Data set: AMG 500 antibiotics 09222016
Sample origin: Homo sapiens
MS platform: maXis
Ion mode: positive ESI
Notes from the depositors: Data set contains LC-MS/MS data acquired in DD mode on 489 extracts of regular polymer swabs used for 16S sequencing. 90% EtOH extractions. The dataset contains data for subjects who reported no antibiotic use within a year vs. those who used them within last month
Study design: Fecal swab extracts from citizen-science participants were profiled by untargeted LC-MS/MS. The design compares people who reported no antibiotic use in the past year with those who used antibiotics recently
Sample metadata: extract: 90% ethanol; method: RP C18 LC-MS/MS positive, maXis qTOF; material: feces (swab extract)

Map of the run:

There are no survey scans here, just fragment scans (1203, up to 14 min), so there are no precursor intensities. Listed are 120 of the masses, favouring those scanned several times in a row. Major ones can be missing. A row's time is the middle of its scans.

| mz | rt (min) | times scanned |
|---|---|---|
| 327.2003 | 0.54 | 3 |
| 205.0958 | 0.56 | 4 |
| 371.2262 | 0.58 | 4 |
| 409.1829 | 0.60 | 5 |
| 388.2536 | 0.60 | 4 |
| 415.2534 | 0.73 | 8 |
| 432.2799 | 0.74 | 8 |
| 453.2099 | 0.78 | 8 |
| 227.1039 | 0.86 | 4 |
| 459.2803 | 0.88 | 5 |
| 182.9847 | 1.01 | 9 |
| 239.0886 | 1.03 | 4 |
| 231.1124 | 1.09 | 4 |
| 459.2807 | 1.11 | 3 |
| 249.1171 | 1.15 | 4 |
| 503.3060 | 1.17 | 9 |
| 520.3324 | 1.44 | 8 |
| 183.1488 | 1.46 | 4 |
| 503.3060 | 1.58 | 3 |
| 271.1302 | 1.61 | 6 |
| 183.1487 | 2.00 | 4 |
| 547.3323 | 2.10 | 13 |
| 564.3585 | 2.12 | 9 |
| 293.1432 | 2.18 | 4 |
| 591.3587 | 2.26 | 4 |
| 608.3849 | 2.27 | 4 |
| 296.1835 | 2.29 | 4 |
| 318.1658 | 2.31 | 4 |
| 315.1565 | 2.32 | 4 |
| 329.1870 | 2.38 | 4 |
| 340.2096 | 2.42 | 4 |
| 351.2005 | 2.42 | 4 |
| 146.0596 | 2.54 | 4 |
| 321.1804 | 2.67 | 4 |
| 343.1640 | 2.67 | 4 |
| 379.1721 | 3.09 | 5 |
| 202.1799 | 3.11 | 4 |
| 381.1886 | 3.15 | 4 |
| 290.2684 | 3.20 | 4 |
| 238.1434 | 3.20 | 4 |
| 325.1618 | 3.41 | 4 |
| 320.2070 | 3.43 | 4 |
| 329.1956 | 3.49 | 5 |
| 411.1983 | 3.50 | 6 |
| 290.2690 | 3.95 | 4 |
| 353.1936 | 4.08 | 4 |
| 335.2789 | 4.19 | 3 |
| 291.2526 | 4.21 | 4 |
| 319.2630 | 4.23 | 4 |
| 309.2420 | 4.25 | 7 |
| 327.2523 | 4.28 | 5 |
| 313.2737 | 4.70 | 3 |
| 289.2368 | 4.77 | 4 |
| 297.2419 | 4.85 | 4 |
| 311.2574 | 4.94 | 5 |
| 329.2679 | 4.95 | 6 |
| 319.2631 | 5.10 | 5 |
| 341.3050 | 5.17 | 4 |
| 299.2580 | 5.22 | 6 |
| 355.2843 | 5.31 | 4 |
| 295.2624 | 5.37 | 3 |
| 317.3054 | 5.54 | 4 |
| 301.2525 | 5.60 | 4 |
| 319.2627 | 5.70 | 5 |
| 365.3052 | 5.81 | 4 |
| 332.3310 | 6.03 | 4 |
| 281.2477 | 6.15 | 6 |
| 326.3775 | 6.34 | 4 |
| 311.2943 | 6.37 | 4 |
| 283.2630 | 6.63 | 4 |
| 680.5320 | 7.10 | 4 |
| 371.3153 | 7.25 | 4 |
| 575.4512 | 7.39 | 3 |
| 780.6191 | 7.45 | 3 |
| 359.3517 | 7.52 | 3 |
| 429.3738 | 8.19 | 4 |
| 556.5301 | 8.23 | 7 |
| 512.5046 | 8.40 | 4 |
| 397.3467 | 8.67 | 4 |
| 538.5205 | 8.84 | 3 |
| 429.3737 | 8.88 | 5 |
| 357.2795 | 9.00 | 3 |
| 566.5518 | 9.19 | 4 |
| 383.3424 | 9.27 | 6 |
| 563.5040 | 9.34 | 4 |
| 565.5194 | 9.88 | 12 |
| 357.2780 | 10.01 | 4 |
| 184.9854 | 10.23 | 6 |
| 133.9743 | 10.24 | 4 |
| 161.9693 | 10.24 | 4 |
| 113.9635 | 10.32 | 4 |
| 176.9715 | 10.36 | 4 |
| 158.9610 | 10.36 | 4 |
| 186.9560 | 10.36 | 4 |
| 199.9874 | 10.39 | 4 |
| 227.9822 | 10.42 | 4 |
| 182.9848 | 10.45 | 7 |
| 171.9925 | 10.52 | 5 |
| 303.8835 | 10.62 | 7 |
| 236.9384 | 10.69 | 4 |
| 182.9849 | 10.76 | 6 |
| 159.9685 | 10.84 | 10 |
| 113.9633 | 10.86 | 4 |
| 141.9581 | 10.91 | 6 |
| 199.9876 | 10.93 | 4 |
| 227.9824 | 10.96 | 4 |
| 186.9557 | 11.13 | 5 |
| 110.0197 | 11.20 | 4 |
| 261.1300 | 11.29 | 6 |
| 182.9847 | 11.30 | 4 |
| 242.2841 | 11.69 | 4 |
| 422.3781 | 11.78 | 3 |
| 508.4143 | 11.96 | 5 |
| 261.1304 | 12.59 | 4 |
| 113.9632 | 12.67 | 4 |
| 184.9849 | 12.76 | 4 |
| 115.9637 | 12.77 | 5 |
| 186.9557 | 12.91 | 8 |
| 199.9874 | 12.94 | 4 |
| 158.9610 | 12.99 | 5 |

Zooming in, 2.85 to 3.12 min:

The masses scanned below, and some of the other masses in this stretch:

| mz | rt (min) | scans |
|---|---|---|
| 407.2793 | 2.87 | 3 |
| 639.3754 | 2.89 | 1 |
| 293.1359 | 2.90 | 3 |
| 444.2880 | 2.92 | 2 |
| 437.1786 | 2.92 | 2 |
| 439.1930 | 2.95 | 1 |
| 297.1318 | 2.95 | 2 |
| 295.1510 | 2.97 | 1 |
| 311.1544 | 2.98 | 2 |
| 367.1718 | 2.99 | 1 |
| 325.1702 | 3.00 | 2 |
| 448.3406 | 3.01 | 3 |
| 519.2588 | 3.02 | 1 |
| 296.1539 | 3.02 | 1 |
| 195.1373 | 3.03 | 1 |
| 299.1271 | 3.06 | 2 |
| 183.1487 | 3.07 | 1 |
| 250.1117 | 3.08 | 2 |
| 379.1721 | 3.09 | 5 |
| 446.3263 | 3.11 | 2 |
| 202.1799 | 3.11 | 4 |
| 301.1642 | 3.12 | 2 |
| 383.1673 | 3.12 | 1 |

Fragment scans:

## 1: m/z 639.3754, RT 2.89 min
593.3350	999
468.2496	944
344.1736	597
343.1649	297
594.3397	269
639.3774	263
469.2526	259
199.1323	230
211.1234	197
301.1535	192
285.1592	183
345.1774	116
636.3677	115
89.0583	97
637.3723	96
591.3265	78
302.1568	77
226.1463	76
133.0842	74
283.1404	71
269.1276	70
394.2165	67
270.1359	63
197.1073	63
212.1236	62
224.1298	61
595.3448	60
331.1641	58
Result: Losses from the precursor: C2H6O to 593.3350. Likely formula C35H50N4O7 ([M+H]+, ion C35H51N4O7+). A better scan would help confirm this. (p = 0.84)

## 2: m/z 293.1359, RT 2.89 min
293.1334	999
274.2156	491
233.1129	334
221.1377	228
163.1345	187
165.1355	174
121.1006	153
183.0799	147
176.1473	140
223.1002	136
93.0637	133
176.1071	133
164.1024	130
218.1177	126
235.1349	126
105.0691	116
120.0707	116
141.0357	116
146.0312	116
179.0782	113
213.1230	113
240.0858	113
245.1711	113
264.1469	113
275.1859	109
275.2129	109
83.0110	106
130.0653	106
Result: Losses from the precursor: C2H4O2 to 233.1129. Tentative composition C14H22NaO5+. A better scan would help confirm this.

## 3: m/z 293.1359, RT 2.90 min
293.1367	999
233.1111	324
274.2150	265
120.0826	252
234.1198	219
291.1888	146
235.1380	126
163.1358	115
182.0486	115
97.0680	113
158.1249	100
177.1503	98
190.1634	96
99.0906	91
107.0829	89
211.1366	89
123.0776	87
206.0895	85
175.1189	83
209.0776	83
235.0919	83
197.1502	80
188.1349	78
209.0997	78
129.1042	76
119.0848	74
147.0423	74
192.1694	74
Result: Low-mass fragments fit 119.0848 C9H11+, 99.0906 C5H11N2+.

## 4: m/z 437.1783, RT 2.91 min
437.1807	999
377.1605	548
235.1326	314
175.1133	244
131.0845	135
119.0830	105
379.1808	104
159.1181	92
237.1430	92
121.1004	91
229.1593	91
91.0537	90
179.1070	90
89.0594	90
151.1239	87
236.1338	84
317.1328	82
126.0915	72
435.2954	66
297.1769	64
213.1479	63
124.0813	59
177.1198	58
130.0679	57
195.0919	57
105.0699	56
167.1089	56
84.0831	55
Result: Low-mass fragments fit 126.0915 C7H12NO+, 121.1004 C9H13+, 105.0699 C8H9+, 91.0537 C7H7+, 89.0594 C4H9O2+. Commonly read as 91.0537 (benzyl or tropylium), 89.0594 (polyethylene glycol unit), though other structures fit.

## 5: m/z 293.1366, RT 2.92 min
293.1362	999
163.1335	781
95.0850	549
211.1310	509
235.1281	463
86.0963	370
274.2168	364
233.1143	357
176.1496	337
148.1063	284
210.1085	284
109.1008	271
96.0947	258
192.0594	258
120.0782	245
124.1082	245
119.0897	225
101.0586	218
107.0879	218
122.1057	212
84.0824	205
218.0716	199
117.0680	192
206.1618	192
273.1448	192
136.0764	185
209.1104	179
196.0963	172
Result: Losses from the precursor: C2H4O2 to 233.1143. Low-mass fragments fit 136.0764 C8H10NO+, 109.1008 C8H13+, 95.0850 C7H11+, 86.0963 C5H12N+. Commonly read as 136.0764 (tyrosine immonium), 86.0963 (leucine or isoleucine immonium), though other structures fit.

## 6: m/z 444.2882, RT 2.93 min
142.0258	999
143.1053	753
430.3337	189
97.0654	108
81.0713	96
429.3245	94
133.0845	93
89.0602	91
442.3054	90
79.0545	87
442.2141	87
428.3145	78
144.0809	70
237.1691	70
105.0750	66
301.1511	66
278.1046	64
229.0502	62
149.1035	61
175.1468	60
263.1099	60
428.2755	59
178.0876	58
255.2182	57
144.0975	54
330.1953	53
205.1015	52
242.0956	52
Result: Low-mass fragments fit 144.0809 C10H10N+, 97.0654 C6H9O+, 89.0602 C4H9O2+, 79.0545 C6H7+.

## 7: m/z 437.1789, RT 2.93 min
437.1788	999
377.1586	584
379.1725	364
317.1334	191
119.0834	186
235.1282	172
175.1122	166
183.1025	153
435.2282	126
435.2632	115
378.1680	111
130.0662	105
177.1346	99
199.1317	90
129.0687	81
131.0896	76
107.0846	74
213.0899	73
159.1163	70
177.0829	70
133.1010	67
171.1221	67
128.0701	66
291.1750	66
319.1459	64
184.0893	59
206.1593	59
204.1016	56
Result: Losses from the precursor: C2H4O2 to 377.1586. Tentative composition C20H30NaO9+. A better scan would help confirm this. (p = 0.81)

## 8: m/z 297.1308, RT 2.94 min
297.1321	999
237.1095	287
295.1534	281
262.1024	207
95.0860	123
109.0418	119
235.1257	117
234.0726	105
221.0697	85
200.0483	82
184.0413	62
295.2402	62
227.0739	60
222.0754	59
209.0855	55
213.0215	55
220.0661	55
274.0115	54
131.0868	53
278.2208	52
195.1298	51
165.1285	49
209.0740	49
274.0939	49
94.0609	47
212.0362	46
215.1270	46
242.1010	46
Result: Losses from the precursor: C2H4O2 to 237.1095. Ion formula C13H22NaO6+; adduct and structure open. A better scan would help confirm this.

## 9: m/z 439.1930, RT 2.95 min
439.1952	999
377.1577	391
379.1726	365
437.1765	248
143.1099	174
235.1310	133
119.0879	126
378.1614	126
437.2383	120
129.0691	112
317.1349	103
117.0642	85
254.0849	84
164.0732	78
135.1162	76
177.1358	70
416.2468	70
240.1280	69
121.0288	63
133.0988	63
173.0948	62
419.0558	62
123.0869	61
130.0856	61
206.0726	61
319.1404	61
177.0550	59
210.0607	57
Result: Losses from the precursor: C2H4O2 to 379.1726. Tentative composition C20H32NaO9+. A better scan would help confirm this.

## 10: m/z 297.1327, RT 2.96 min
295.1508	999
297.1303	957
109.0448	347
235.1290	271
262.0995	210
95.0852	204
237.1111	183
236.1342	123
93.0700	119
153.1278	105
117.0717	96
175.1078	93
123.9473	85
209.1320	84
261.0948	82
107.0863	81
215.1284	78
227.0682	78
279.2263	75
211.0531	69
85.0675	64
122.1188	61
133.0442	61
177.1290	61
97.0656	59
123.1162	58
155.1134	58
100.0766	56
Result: Losses from the precursor: C2H4O2 to 237.1111. Ion formula C13H22NaO6+; adduct and structure open. A better scan would help confirm this.

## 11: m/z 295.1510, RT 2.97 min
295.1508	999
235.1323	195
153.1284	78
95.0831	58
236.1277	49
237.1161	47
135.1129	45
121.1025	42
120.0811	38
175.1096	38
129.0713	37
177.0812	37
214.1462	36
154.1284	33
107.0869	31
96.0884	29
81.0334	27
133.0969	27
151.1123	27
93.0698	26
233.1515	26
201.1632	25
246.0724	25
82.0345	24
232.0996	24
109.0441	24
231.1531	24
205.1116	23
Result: Losses from the precursor: C6H10O5 to 133.0969. Low-mass fragments fit 151.1123 C10H15O+, 93.0698 C7H9+.

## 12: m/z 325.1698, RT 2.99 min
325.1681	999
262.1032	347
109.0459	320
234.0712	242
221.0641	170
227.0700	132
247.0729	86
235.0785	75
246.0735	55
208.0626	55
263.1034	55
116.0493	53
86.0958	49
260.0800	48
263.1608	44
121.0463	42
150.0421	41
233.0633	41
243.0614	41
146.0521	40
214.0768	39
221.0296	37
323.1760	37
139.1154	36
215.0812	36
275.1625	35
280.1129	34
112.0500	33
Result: Tentatively Citalopram, CN(C)CCCC1(c2ccc(F)cc2)OCc2cc(C#N)ccc21 (C20H21FN2O, [M+H]+).

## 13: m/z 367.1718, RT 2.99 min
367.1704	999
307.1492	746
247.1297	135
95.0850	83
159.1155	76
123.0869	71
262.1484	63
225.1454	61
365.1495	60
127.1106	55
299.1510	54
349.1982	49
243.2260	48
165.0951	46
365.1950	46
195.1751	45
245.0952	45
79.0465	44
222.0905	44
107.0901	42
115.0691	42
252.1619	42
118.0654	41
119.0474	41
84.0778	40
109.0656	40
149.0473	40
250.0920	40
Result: Losses from the precursor: C2H4O2 to 307.1492. Tentative composition C17H28NaO7+. (p = 0.59)

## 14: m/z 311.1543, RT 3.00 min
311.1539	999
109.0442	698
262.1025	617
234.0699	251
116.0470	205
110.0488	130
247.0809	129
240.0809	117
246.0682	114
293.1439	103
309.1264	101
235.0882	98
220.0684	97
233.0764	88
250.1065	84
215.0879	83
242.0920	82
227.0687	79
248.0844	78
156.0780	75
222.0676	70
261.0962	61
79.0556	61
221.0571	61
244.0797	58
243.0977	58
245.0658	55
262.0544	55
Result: Losses from the precursor: H2O to 293.1439. [M+H]+ of C19H19FN2O, probably N-desmethyl-citalopram, CNCCCC1(c2ccc(F)cc2)OCc2cc(C#N)ccc21. (p = 0.86). Likely class: Benzene and substituted derivatives. A better scan would help confirm this.
Chance of each structure for C19H19FN2O [M+H]+:
  N-desmethyl-citalopram, CNCCCC1(c2ccc(F)cc2)OCc2cc(C#N)ccc21: 0.86
  not listed: 0.14

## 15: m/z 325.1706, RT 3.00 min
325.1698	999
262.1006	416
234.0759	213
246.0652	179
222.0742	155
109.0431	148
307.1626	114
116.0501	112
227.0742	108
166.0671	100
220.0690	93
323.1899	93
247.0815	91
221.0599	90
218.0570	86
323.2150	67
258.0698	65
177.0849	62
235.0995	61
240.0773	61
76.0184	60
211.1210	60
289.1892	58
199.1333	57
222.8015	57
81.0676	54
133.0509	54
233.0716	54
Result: Tentatively Citalopram, CN(C)CCCC1(c2ccc(F)cc2)OCc2cc(C#N)ccc21 (C20H21FN2O, [M+H]+).

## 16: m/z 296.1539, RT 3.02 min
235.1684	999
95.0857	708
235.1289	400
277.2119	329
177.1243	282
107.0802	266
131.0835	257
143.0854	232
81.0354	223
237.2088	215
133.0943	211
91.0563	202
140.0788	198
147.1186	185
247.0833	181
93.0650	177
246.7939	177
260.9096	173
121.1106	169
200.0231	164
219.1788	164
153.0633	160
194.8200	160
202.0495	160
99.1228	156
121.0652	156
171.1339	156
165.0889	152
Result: Low-mass fragments fit 143.0854 C11H11+, 121.0652 C8H9O+, 107.0802 C3H11N2O2+, 95.0857 C7H11+.

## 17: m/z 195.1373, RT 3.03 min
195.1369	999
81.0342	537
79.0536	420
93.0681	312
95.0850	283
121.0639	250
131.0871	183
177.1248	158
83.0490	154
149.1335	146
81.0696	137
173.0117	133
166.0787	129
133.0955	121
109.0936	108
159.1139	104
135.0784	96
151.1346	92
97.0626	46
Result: Likely formula C12H20O3 ([M+H-H2O]+, ion C12H19O2+). A better scan would help confirm this. (p = 0.81)

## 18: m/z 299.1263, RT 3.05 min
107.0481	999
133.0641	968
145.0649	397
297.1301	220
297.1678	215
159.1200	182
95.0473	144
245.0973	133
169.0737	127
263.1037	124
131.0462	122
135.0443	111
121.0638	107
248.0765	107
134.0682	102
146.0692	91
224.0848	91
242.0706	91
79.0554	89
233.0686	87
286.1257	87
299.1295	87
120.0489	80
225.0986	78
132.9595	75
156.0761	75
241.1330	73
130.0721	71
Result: Losses from the precursor: 2 H2O to 263.1037. Tentatively Enterolactone, O=C1OCC(Cc2cccc(O)c2)C1Cc1cccc(O)c1 or a related isomer (C18H18O4, [M+H]+). (p = 0.56).
Chance of each structure for C18H18O4 [M+H]+:
  Enterolactone, O=C1OCC(Cc2cccc(O)c2)C1Cc1cccc(O)c1: 0.10
  3,4-bis[(4-hydroxyphenyl)methyl]oxolan-2-one, O=C1OCC(Cc2ccc(O)cc2)C1Cc1ccc(O)cc1: 0.09
  not listed: 0.81

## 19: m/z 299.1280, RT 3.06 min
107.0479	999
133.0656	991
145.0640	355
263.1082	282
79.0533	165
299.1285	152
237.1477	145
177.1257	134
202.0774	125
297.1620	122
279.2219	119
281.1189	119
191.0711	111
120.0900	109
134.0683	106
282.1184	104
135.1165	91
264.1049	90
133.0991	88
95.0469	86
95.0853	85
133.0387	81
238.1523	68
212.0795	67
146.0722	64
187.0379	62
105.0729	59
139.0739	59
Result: Tentatively Enterolactone, O=C1OCC(Cc2cccc(O)c2)C1Cc1cccc(O)c1 or a related isomer (C18H18O4, [M+H]+). (p = 0.56).
Chance of each structure for C18H18O4 [M+H]+:
  Enterolactone, O=C1OCC(Cc2cccc(O)c2)C1Cc1cccc(O)c1: 0.26
  3,4-bis[(4-hydroxyphenyl)methyl]oxolan-2-one, O=C1OCC(Cc2ccc(O)cc2)C1Cc1ccc(O)cc1: 0.10
  O=C1OCC(Cc2ccc(O)cc2)C1Cc1cccc(O)c1 (in silico): 0.03
  O=C1OCC(Cc2ccccc2O)C1Cc1cccc(O)c1 (in silico): 0.03
  not listed: 0.58

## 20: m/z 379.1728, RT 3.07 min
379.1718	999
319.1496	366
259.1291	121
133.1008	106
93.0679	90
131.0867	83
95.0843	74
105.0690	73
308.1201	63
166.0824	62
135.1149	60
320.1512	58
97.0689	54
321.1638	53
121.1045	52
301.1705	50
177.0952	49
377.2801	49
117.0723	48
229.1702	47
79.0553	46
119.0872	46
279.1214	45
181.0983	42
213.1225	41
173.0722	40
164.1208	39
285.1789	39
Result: Losses from the precursor: C2H4O2 to 319.1496. Tentative composition C18H28NaO7+. (p = 0.60)

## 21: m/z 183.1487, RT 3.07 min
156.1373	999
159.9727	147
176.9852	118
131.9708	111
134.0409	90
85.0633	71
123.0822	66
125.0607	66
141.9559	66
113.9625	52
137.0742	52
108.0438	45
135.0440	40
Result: Losses from the precursor: HCN to 156.1373. Likely formula C10H18N2O ([M+H]+, ion C10H19N2O+). A better scan would help confirm this. (p = 0.86)

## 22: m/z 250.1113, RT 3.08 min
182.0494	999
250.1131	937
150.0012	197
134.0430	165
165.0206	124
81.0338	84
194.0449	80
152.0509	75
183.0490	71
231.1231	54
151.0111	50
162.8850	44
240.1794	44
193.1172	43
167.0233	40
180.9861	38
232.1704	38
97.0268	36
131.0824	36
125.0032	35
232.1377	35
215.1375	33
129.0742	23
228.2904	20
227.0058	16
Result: Losses from the precursor: C5H8 to 182.0494. Likely formula C11H15N5S ([M+H]+, ion C11H16N5S+). A better scan would help confirm this. (p = 0.79).
Chance of each structure for C11H15N5S [M+H]+:
  N-(3-methylbut-2-enyl)-2-methylsulfanyl-7H-purin-6-amine, CSc1nc(NCC=C(C)C)c2[nH]cnc2n1: 0.13
  not listed: 0.87

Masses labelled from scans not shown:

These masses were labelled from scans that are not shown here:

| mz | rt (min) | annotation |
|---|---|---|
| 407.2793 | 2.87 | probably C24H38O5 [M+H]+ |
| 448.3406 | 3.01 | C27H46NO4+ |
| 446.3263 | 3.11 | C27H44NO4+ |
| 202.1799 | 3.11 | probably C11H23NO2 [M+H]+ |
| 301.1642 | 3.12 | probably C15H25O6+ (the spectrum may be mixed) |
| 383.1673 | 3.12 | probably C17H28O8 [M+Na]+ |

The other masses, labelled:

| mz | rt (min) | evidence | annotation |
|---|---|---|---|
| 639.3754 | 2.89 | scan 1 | probably C35H50N4O7 [M+H]+ |
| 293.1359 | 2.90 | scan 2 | tentatively C14H22NaO5+ |
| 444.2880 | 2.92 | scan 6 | not assigned |
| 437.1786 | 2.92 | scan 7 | tentatively C20H30NaO9+ |
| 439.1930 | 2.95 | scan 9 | tentatively C20H32NaO9+ |
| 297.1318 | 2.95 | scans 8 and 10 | probably C13H22NaO6+ |
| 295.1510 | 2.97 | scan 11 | not assigned |
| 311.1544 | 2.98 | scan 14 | likely N-desmethyl-citalopram, C19H19FN2O [M+H]+ |
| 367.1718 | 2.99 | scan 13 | tentatively C17H28NaO7+ |
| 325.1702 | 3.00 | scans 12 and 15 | tentatively Citalopram, C20H21FN2O [M+H]+ |
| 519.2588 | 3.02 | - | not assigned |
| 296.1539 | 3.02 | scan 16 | not assigned |
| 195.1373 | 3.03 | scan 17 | probably C12H20O3 [M+H-H2O]+ |
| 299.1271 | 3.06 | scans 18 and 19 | tentatively Enterolactone or an isomer, C18H18O4 [M+H]+ |
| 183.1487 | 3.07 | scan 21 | probably C10H18N2O [M+H]+ |
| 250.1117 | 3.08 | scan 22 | probably C11H15N5S [M+H]+ |
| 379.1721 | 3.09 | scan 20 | tentatively C18H28NaO7+ |